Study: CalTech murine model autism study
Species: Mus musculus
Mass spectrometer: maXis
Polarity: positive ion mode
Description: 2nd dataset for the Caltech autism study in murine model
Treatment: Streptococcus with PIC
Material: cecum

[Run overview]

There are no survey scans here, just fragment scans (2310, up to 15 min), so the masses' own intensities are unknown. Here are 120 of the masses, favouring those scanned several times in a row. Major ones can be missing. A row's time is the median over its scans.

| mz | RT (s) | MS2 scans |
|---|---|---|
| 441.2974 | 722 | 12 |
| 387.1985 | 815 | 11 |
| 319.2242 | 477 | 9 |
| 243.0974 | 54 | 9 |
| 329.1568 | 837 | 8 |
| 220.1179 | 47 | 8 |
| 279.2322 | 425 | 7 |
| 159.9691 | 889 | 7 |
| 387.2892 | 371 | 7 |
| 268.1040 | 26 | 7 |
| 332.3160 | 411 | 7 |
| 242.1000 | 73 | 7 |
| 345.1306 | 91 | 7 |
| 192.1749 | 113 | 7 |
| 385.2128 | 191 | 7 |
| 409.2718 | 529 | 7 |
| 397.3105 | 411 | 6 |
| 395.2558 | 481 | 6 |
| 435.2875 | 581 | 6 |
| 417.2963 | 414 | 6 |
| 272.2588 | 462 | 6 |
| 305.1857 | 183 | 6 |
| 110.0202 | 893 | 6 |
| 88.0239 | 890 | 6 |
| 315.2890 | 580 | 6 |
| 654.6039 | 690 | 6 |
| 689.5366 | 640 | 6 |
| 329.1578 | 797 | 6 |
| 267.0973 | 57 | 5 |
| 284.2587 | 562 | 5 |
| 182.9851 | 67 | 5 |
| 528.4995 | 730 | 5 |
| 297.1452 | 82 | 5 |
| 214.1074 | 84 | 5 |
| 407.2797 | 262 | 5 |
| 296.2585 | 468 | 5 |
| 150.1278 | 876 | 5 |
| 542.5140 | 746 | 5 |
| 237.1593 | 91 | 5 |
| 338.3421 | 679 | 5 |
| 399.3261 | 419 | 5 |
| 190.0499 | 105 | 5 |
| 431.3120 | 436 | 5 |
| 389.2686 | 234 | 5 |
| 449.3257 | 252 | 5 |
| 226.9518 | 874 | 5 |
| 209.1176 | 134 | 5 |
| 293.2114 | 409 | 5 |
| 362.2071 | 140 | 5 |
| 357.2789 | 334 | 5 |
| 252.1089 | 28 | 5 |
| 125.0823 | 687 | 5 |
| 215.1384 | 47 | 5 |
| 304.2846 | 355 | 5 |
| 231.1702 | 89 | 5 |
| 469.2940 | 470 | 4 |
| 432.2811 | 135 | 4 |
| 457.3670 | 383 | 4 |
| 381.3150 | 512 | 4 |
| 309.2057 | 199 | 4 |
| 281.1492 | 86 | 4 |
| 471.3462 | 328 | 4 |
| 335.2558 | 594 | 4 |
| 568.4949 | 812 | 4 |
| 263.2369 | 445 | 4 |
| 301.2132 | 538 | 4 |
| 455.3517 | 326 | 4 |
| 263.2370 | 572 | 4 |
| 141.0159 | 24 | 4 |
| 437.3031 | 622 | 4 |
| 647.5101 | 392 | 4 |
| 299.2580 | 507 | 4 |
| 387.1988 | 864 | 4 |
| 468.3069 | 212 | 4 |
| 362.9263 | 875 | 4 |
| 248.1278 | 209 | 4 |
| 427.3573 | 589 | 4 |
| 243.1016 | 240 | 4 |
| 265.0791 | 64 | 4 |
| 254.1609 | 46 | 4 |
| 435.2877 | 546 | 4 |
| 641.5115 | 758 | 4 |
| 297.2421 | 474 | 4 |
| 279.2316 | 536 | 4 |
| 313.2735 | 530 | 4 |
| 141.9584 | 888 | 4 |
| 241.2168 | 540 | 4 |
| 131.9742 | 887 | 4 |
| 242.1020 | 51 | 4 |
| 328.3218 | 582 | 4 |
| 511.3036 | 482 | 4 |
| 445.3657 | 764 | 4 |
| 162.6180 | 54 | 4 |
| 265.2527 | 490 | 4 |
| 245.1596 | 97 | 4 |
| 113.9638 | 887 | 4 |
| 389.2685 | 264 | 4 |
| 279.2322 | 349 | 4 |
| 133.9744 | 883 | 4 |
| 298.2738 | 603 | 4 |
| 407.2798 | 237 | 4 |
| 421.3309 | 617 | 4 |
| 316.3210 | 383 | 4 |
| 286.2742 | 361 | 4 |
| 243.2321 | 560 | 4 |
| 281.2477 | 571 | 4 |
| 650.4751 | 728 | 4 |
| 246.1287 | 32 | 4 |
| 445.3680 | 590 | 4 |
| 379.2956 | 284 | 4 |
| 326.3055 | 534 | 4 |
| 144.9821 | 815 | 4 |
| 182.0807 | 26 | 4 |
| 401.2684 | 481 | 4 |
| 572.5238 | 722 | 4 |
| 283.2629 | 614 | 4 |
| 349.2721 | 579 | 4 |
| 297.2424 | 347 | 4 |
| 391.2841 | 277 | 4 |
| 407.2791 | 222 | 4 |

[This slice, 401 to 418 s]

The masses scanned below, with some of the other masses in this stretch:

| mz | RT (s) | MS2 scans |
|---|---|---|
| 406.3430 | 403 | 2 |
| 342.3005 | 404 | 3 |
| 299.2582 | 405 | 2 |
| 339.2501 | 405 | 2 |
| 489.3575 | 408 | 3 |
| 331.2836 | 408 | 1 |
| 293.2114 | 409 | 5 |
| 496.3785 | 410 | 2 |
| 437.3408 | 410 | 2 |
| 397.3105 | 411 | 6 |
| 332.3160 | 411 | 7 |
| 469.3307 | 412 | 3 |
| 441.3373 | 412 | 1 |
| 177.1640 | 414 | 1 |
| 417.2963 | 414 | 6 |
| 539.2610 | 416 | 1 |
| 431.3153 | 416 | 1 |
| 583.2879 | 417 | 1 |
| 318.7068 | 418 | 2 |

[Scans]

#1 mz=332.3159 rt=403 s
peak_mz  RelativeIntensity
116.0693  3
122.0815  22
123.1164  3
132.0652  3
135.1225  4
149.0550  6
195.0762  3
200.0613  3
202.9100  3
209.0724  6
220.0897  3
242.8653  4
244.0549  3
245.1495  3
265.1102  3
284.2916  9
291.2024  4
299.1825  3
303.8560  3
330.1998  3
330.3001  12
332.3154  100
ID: Tentative composition C19H42NO3+.

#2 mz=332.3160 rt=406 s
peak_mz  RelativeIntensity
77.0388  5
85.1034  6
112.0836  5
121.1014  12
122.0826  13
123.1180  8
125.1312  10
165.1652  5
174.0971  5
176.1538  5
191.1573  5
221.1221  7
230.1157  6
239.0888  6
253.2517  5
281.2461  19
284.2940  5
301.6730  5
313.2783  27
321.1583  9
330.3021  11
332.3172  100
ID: Tentative composition C19H42NO3+. This scan alone may not settle the call.

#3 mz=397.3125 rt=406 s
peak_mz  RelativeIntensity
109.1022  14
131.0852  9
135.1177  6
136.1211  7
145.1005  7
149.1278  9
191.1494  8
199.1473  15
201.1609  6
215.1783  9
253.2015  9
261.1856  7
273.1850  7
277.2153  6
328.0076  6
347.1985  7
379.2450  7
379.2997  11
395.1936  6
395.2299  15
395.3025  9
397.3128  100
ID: Tentative composition C27H41O2+. This scan alone may not settle the call.

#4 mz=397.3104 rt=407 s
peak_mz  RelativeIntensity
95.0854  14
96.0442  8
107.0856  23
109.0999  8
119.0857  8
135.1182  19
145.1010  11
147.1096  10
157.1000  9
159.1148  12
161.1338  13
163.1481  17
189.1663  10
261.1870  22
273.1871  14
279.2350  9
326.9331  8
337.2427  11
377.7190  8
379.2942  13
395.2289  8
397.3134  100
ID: Tentative composition C27H41O2+.

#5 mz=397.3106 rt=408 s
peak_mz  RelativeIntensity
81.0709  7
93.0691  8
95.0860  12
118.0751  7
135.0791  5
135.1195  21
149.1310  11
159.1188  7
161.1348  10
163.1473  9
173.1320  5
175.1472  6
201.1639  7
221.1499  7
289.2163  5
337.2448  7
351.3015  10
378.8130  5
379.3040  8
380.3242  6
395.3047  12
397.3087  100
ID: Tentative composition C27H41O2+.

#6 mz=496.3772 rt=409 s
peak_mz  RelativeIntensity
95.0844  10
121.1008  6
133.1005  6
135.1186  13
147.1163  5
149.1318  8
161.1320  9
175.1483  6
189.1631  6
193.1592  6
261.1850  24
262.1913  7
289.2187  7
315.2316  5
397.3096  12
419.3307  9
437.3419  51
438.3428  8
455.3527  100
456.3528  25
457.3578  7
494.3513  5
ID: Tentative composition C32H50NO3+. Another ion of the same compound would help confirm this. Confidence 0.63.
Assigned peaks: m/z 95.0844 C7H11+ | m/z 121.1008 C9H13+ | m/z 133.1005 C10H13+ | m/z 147.1163 C11H15+ | m/z 149.1318 C11H17+ | m/z 161.1320 C12H17+ | m/z 175.1483 C13H19+ | m/z 189.1631 C14H21+ | m/z 193.1592 C13H21O+ | m/z 261.1850 C17H25O2+ | m/z 289.2187 C19H29O2+ | m/z 315.2316 C21H31O2+ (loss of C11H19NO) | m/z 397.3096 C27H41O2+ (loss of C5H9NO) | m/z 419.3307 C30H43O+ (loss of C2H7NO2) | m/z 437.3419 C30H45O2+ (loss of C2H5NO) | m/z 455.3527 C30H47O3+ (loss of C2H3N)

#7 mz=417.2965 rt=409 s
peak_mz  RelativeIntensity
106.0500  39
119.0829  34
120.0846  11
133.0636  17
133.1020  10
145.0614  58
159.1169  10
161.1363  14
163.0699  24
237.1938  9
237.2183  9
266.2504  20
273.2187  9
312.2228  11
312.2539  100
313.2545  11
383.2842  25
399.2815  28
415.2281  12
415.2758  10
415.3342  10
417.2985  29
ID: Tentative composition C21H41N2O6+. Confidence 0.58.
Assigned peaks: m/z 106.0500 C3H8NO3+ | m/z 119.0829 C4H11N2O2+ | m/z 133.0636 C9H9O+ | m/z 133.1020 C10H13+ | m/z 145.0614 C5H9N2O3+ | m/z 159.1169 C12H15+ | m/z 273.2187 C14H29N2O3+ (loss of C7H12O3) | m/z 312.2539 C18H34NO3+ (loss of C3H7NO3) | m/z 417.2985 C21H41N2O6+ precursor

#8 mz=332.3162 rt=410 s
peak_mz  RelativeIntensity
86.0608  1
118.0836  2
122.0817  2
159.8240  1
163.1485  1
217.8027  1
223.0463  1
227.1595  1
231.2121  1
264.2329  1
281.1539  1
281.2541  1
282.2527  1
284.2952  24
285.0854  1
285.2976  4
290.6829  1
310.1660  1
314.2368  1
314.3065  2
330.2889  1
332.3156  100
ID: Tentative composition C19H42NO3+. This scan alone may not settle the call. Confidence 0.90.
Assigned peaks: m/z 86.0608 C4H8NO+ | m/z 122.0817 C4H12NO3+ | m/z 163.1485 C12H19+ | m/z 284.2952 C18H38NO+ (loss of CH4O2) | m/z 314.3065 C19H40NO2+ (loss of H2O) | m/z 332.3156 C19H42NO3+ precursor

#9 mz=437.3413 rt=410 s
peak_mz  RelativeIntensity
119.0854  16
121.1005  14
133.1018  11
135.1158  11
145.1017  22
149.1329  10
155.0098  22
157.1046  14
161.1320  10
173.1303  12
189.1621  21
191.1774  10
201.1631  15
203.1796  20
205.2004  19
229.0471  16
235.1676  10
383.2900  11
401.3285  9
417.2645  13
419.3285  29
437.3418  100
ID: Composition C30H45O2+; not identified further.

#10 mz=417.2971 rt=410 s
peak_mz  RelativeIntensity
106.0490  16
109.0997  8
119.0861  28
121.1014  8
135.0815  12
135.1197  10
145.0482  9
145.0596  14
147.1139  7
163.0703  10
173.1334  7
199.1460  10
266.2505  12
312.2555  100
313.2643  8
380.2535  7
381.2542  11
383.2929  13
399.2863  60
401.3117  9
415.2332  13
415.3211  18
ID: Likely formula C21H40N2O6 ([M+H]+, ion C21H41N2O6+). Confidence 0.89. Class: Carboxylic acids and derivatives. This scan alone may not settle the call.
Possible structures for C21H40N2O6 [M+H]+ (probability): CCCCCCCCCCCCCC(O)CC(=O)NCC(=O)NC(CO)C(=O)O (in silico): 0.16 | CC(C)CCCCCCCCCCC(O)CC(=O)NCC(=O)NC(CO)C(=O)O (in silico): 0.03 | none of these: 0.81
Assigned peaks: m/z 106.0490 C3H8NO3+ | m/z 119.0861 C9H11+ | m/z 121.1014 C9H13+ | m/z 135.0815 C9H11O+ | m/z 145.0596 C5H9N2O3+ | m/z 147.1139 C6H15N2O2+ | m/z 163.0703 C5H11N2O4+ | m/z 173.1334 C13H17+ | m/z 312.2555 C18H34NO3+ (loss of C3H7NO3) | m/z 399.2863 C21H39N2O5+ (loss of H2O)

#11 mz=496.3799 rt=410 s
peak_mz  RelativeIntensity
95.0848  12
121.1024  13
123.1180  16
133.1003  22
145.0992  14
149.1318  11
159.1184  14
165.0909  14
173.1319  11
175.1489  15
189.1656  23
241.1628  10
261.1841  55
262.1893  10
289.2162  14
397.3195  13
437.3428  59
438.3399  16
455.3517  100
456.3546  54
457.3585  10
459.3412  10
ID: Tentative composition C32H50NO3+. Another ion of the same compound would help confirm this. Confidence 0.56.
Assigned peaks: m/z 95.0848 C7H11+ | m/z 121.1024 C9H13+ | m/z 123.1180 C9H15+ | m/z 133.1003 C10H13+ | m/z 149.1318 C11H17+ | m/z 165.0909 C10H13O2+ | m/z 173.1319 C13H17+ | m/z 175.1489 C13H19+ | m/z 261.1841 C17H25O2+ | m/z 289.2162 C19H29O2+ | m/z 437.3428 C30H45O2+ (loss of C2H5NO) | m/z 438.3399 C29H44NO2+ (loss of C3H6O) | m/z 455.3517 C30H47O3+ (loss of C2H3N)

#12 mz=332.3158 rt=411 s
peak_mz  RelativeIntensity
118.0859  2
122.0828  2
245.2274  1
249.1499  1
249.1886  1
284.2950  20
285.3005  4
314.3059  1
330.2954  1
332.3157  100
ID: Likely formula C19H41NO3 ([M+H]+, ion C19H42NO3+). Confidence 0.79.
Possible structures for C19H41NO3 [M+H]+ (probability): CCCCCCCCCCCCCCC[N+]([O-])(CCO)CCO (in silico): 0.20 | none of these: 0.80
Assigned peaks: m/z 118.0859 C5H12NO2+ | m/z 284.2950 C18H38NO+ (loss of CH4O2) | m/z 314.3059 C19H40NO2+ (loss of H2O) | m/z 332.3157 C19H42NO3+ precursor

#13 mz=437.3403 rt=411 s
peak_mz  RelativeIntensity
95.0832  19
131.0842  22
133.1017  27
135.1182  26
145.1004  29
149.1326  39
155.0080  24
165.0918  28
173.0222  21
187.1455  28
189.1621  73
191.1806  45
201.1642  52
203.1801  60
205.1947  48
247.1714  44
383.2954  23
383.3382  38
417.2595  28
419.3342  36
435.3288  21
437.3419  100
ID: Composition C30H45O2+; not identified further. Confidence 1.00.
Assigned peaks: m/z 133.1017 C10H13+ | m/z 135.1182 C10H15+ | m/z 145.1004 C11H13+ | m/z 149.1326 C11H17+ | m/z 165.0918 C10H13O2+ | m/z 191.1806 C14H23+ | m/z 201.1642 C15H21+ | m/z 203.1801 C15H23+ | m/z 205.1947 C15H25+ | m/z 247.1714 C16H23O2+ (loss of C14H22) | m/z 383.2954 C26H39O2+ (loss of C4H6) | m/z 419.3342 C30H43O+ (loss of H2O) | m/z 437.3419 C30H45O2+ precursor

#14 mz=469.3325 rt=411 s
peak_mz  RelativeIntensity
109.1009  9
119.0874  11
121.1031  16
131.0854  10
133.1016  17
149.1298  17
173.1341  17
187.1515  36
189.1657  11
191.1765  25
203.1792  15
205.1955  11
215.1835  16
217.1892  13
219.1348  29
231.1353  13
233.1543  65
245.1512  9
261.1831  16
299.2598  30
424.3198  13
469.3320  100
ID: Tentative composition C30H45O4+.

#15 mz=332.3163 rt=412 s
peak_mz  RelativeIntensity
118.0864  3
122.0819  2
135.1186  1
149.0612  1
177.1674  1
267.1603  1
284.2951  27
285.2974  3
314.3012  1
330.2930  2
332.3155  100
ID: Likely formula C19H41NO3 ([M+H]+, ion C19H42NO3+). Confidence 0.78.
Possible structures for C19H41NO3 [M+H]+ (probability): CCCCCCCCCCCCCCC[N+]([O-])(CCO)CCO (in silico): 0.20 | none of these: 0.80
Assigned peaks: m/z 118.0864 C5H12NO2+ | m/z 122.0819 C4H12NO3+ | m/z 284.2951 C18H38NO+ (loss of CH4O2) | m/z 332.3155 C19H42NO3+ precursor

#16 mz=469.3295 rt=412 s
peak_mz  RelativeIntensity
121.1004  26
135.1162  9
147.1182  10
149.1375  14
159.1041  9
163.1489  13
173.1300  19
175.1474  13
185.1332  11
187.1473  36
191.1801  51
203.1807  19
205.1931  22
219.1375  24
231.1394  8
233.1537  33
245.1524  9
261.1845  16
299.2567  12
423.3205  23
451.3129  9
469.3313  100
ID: Composition C30H45O4+; not identified further. This scan alone may not settle the call. Confidence 0.94.
Possible structures for C30H46O5 [M+H-H2O]+ (probability): CC1(C(=O)O)CCC2(C(=O)O)CCC3(C)C(=CCC4C5(C)CCC(O)C(C)(C)C5CCC43C)C2C1: 0.16 | Quinovic acid, CC1CCC2(C(=O)O)CCC3(C(=O)O)C(=CCC4C5(C)CCC(O)C(C)(C)C5CCC43C)C2C1C: 0.10 | none of these: 0.74
Assigned peaks: m/z 121.1004 C9H13+ | m/z 135.1162 C10H15+ | m/z 147.1182 C11H15+ | m/z 163.1489 C12H19+ | m/z 175.1474 C13H19+ | m/z 185.1332 C14H17+ | m/z 187.1473 C14H19+ | m/z 191.1801 C14H23+ | m/z 203.1807 C15H23+ | m/z 219.1375 C14H19O2+ | m/z 231.1394 C15H19O2+ | m/z 233.1537 C15H21O2+ | m/z 245.1524 C16H21O2+ | m/z 261.1845 C17H25O2+ | m/z 299.2567 C18H35O3+ (loss of C12H10O) | m/z 469.3313 C30H45O4+ precursor

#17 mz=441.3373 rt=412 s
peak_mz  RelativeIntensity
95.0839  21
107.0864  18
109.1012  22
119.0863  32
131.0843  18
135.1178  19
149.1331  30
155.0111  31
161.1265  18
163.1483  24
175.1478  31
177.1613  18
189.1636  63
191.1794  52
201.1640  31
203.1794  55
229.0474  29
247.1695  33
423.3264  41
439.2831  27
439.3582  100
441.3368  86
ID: Composition C29H45O3+; not identified further. Confidence 0.91.
Possible structures for C29H44O3 [M+H]+ (probability): Akebonic Acid, C=C1CCC2(C(=O)O)CCC3(C)C(=CCC4C5(C)CCC(O)C(C)(C)C5CCC43C)C2C1: 0.12 | none of these: 0.88
Assigned peaks: m/z 107.0864 C8H11+ | m/z 109.1012 C8H13+ | m/z 119.0863 C9H11+ | m/z 131.0843 C10H11+ | m/z 135.1178 C10H15+ | m/z 149.1331 C11H17+ | m/z 163.1483 C12H19+ | m/z 175.1478 C13H19+ | m/z 189.1636 C14H21+ | m/z 191.1794 C14H23+ | m/z 201.1640 C15H21+ | m/z 203.1794 C15H23+ | m/z 247.1695 C16H23O2+ (loss of C13H22O) | m/z 423.3264 C29H43O2+ (loss of H2O) | m/z 441.3368 C29H45O3+ precursor

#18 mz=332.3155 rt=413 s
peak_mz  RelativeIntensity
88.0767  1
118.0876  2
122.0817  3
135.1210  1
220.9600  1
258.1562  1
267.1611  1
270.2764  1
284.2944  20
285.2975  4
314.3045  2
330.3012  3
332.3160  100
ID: Likely formula C19H41NO3 ([M+H]+, ion C19H42NO3+). Confidence 0.79.
Possible structures for C19H41NO3 [M+H]+ (probability): CCCCCCCCCCCCCCC[N+]([O-])(CCO)CCO (in silico): 0.20 | none of these: 0.80
Assigned peaks: m/z 88.0767 C4H10NO+ | m/z 118.0876 C5H12NO2+ | m/z 122.0817 C4H12NO3+ | m/z 284.2944 C18H38NO+ (loss of CH4O2) | m/z 314.3045 C19H40NO2+ (loss of H2O) | m/z 332.3160 C19H42NO3+ precursor

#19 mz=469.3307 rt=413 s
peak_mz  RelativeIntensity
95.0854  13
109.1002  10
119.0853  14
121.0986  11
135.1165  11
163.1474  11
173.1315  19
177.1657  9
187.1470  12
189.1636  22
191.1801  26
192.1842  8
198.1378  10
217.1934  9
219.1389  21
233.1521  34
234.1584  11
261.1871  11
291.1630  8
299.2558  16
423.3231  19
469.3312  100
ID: Composition C30H45O4+; not identified further. Confidence 0.96.
Possible structures for C30H46O5 [M+H-H2O]+ (probability): CC1(C(=O)O)CCC2(C(=O)O)CCC3(C)C(=CCC4C5(C)CCC(O)C(C)(C)C5CCC43C)C2C1: 0.19 | Quinovic acid, CC1CCC2(C(=O)O)CCC3(C(=O)O)C(=CCC4C5(C)CCC(O)C(C)(C)C5CCC43C)C2C1C: 0.12 | none of these: 0.69
Assigned peaks: m/z 95.0854 C7H11+ | m/z 109.1002 C8H13+ | m/z 119.0853 C9H11+ | m/z 135.1165 C10H15+ | m/z 163.1474 C12H19+ | m/z 173.1315 C13H17+ | m/z 187.1470 C14H19+ | m/z 189.1636 C14H21+ | m/z 191.1801 C14H23+ | m/z 219.1389 C14H19O2+ | m/z 233.1521 C15H21O2+ | m/z 261.1871 C17H25O2+ | m/z 299.2558 C18H35O3+ (loss of C12H10O) | m/z 423.3231 C29H43O2+ (loss of CH2O2) | m/z 469.3312 C30H45O4+ precursor

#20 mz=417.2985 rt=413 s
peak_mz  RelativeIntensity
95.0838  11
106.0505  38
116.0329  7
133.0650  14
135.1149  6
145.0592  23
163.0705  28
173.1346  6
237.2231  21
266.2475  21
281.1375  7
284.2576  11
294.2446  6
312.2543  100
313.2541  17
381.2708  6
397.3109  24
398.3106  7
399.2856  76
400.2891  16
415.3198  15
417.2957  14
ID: Likely formula C21H40N2O6 ([M+H]+, ion C21H41N2O6+). Confidence 0.95. Class: Carboxylic acids and derivatives.
Possible structures for C21H40N2O6 [M+H]+ (probability): CCCCCCCCCCCCCC(O)CC(=O)NCC(=O)NC(CO)C(=O)O (in silico): 0.20 | CC(C)CCCCCCCCCCC(O)CC(=O)NCC(=O)NC(CO)C(=O)O (in silico): 0.04 | none of these: 0.76
Assigned peaks: m/z 106.0505 C3H8NO3+ | m/z 133.0650 C9H9O+ | m/z 163.0705 C5H11N2O4+ | m/z 237.2231 C16H29O+ (loss of C5H12N2O5) | m/z 266.2475 C17H32NO+ (loss of C4H9NO5) | m/z 284.2576 C17H34NO2+ (loss of C4H7NO4) | m/z 294.2446 C18H32NO2+ (loss of C3H9NO4) | m/z 312.2543 C18H34NO3+ (loss of C3H7NO3) | m/z 399.2856 C21H39N2O5+ (loss of H2O) | m/z 417.2957 C21H41N2O6+ precursor

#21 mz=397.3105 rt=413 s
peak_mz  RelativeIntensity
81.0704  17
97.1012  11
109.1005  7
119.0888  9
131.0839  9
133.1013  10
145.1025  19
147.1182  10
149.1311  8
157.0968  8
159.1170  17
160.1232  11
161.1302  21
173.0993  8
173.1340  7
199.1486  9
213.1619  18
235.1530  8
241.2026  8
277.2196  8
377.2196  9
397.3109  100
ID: Tentative composition C27H41O2+.

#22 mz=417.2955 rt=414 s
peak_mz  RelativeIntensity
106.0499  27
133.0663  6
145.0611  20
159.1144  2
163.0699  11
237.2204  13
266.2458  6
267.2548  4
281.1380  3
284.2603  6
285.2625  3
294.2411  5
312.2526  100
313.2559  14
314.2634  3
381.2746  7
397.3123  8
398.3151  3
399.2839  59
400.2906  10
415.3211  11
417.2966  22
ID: Likely formula C21H40N2O6 ([M+H]+, ion C21H41N2O6+). Confidence 0.97. Class: Carboxylic acids and derivatives.
Possible structures for C21H40N2O6 [M+H]+ (probability): CCCCCCCCCCCCCC(O)CC(=O)NCC(=O)NC(CO)C(=O)O (in silico): 0.20 | CC(C)CCCCCCCCCCC(O)CC(=O)NCC(=O)NC(CO)C(=O)O (in silico): 0.04 | none of these: 0.76
Assigned peaks: m/z 106.0499 C3H8NO3+ | m/z 145.0611 C5H9N2O3+ | m/z 237.2204 C16H29O+ (loss of C5H12N2O5) | m/z 266.2458 C17H32NO+ (loss of C4H9NO5) | m/z 284.2603 C17H34NO2+ (loss of C4H7NO4) | m/z 294.2411 C18H32NO2+ (loss of C3H9NO4) | m/z 312.2526 C18H34NO3+ (loss of C3H7NO3) | m/z 381.2746 C21H37N2O4+ (loss of 2 H2O) | m/z 399.2839 C21H39N2O5+ (loss of H2O) | m/z 417.2966 C21H41N2O6+ precursor

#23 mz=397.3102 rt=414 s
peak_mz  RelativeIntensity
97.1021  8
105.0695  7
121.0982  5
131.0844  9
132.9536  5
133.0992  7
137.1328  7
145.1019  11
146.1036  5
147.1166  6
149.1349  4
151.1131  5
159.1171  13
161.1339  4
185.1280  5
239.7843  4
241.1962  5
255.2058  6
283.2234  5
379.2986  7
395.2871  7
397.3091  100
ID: Composition C27H41O2+; not identified further.

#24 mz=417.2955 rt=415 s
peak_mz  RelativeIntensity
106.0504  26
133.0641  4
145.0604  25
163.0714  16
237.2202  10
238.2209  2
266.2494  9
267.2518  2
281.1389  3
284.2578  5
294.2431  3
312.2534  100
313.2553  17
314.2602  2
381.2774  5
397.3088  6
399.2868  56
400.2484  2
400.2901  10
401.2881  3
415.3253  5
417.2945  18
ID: Likely formula C21H40N2O6 ([M+H]+, ion C21H41N2O6+). Confidence 0.98.
Possible structures for C21H40N2O6 [M+H]+ (probability): CCCCCCCCCCCCCC(O)CC(=O)NCC(=O)NC(CO)C(=O)O (in silico): 0.20 | CC(C)CCCCCCCCCCC(O)CC(=O)NCC(=O)NC(CO)C(=O)O (in silico): 0.04 | none of these: 0.76
Assigned peaks: m/z 106.0504 C3H8NO3+ | m/z 145.0604 C5H9N2O3+ | m/z 163.0714 C5H11N2O4+ | m/z 237.2202 C16H29O+ (loss of C5H12N2O5) | m/z 266.2494 C17H32NO+ (loss of C4H9NO5) | m/z 284.2578 C17H34NO2+ (loss of C4H7NO4) | m/z 312.2534 C18H34NO3+ (loss of C3H7NO3) | m/z 381.2774 C21H37N2O4+ (loss of 2 H2O) | m/z 399.2868 C21H39N2O5+ (loss of H2O) | m/z 417.2945 C21H41N2O6+ precursor

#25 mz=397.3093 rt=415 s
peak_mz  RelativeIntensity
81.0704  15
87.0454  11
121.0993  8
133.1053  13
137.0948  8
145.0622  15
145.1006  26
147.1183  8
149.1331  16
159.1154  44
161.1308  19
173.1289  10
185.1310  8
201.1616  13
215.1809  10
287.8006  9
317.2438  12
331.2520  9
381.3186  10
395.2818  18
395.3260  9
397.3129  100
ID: Tentative composition C27H41O2+.

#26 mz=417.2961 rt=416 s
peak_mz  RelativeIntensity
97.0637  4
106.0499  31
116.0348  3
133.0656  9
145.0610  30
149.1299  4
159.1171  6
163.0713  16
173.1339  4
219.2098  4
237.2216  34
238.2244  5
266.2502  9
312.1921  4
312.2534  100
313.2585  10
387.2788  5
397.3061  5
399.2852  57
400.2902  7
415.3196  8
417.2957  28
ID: Likely formula C21H40N2O6 ([M+H]+, ion C21H41N2O6+). Confidence 0.95. Class: Carboxylic acids and derivatives.
Possible structures for C21H40N2O6 [M+H]+ (probability): CCCCCCCCCCCCCC(O)CC(=O)NCC(=O)NC(CO)C(=O)O (in silico): 0.20 | CC(C)CCCCCCCCCCC(O)CC(=O)NCC(=O)NC(CO)C(=O)O (in silico): 0.04 | none of these: 0.76
Assigned peaks: m/z 106.0499 C3H8NO3+ | m/z 133.0656 C9H9O+ | m/z 145.0610 C5H9N2O3+ | m/z 159.1171 C12H15+ | m/z 163.0713 C5H11N2O4+ | m/z 237.2216 C16H29O+ (loss of C5H12N2O5) | m/z 266.2502 C17H32NO+ (loss of C4H9NO5) | m/z 312.2534 C18H34NO3+ (loss of C3H7NO3) | m/z 399.2852 C21H39N2O5+ (loss of H2O) | m/z 417.2957 C21H41N2O6+ precursor

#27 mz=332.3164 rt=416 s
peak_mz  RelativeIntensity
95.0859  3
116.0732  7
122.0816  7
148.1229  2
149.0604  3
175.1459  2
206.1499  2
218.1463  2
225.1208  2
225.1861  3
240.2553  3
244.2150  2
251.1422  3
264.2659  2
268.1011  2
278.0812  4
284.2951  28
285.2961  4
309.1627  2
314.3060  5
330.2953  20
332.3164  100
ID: Tentative composition C19H42NO3+.

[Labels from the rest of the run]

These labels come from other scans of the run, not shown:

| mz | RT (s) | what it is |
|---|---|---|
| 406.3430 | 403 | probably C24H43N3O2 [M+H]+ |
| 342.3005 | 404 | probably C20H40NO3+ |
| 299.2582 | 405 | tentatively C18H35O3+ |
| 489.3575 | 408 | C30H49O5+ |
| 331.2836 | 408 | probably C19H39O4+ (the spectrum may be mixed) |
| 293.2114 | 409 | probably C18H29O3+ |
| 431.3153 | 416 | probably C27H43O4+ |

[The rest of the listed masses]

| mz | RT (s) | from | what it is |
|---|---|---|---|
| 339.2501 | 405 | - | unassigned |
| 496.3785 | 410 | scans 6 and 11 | tentatively C32H50NO3+ |
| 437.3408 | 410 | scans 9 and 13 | probably C30H45O2+ |
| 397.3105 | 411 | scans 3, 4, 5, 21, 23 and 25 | tentatively C27H41O2+ |
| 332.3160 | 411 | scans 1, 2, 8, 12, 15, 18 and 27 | probably C19H41NO3 [M+H]+ |
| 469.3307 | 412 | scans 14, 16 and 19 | tentatively C30H45O4+ |
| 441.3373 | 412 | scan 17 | C29H45O3+ |
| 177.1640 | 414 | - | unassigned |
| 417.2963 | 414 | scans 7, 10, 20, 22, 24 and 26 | probably C21H40N2O6 [M+H]+ |
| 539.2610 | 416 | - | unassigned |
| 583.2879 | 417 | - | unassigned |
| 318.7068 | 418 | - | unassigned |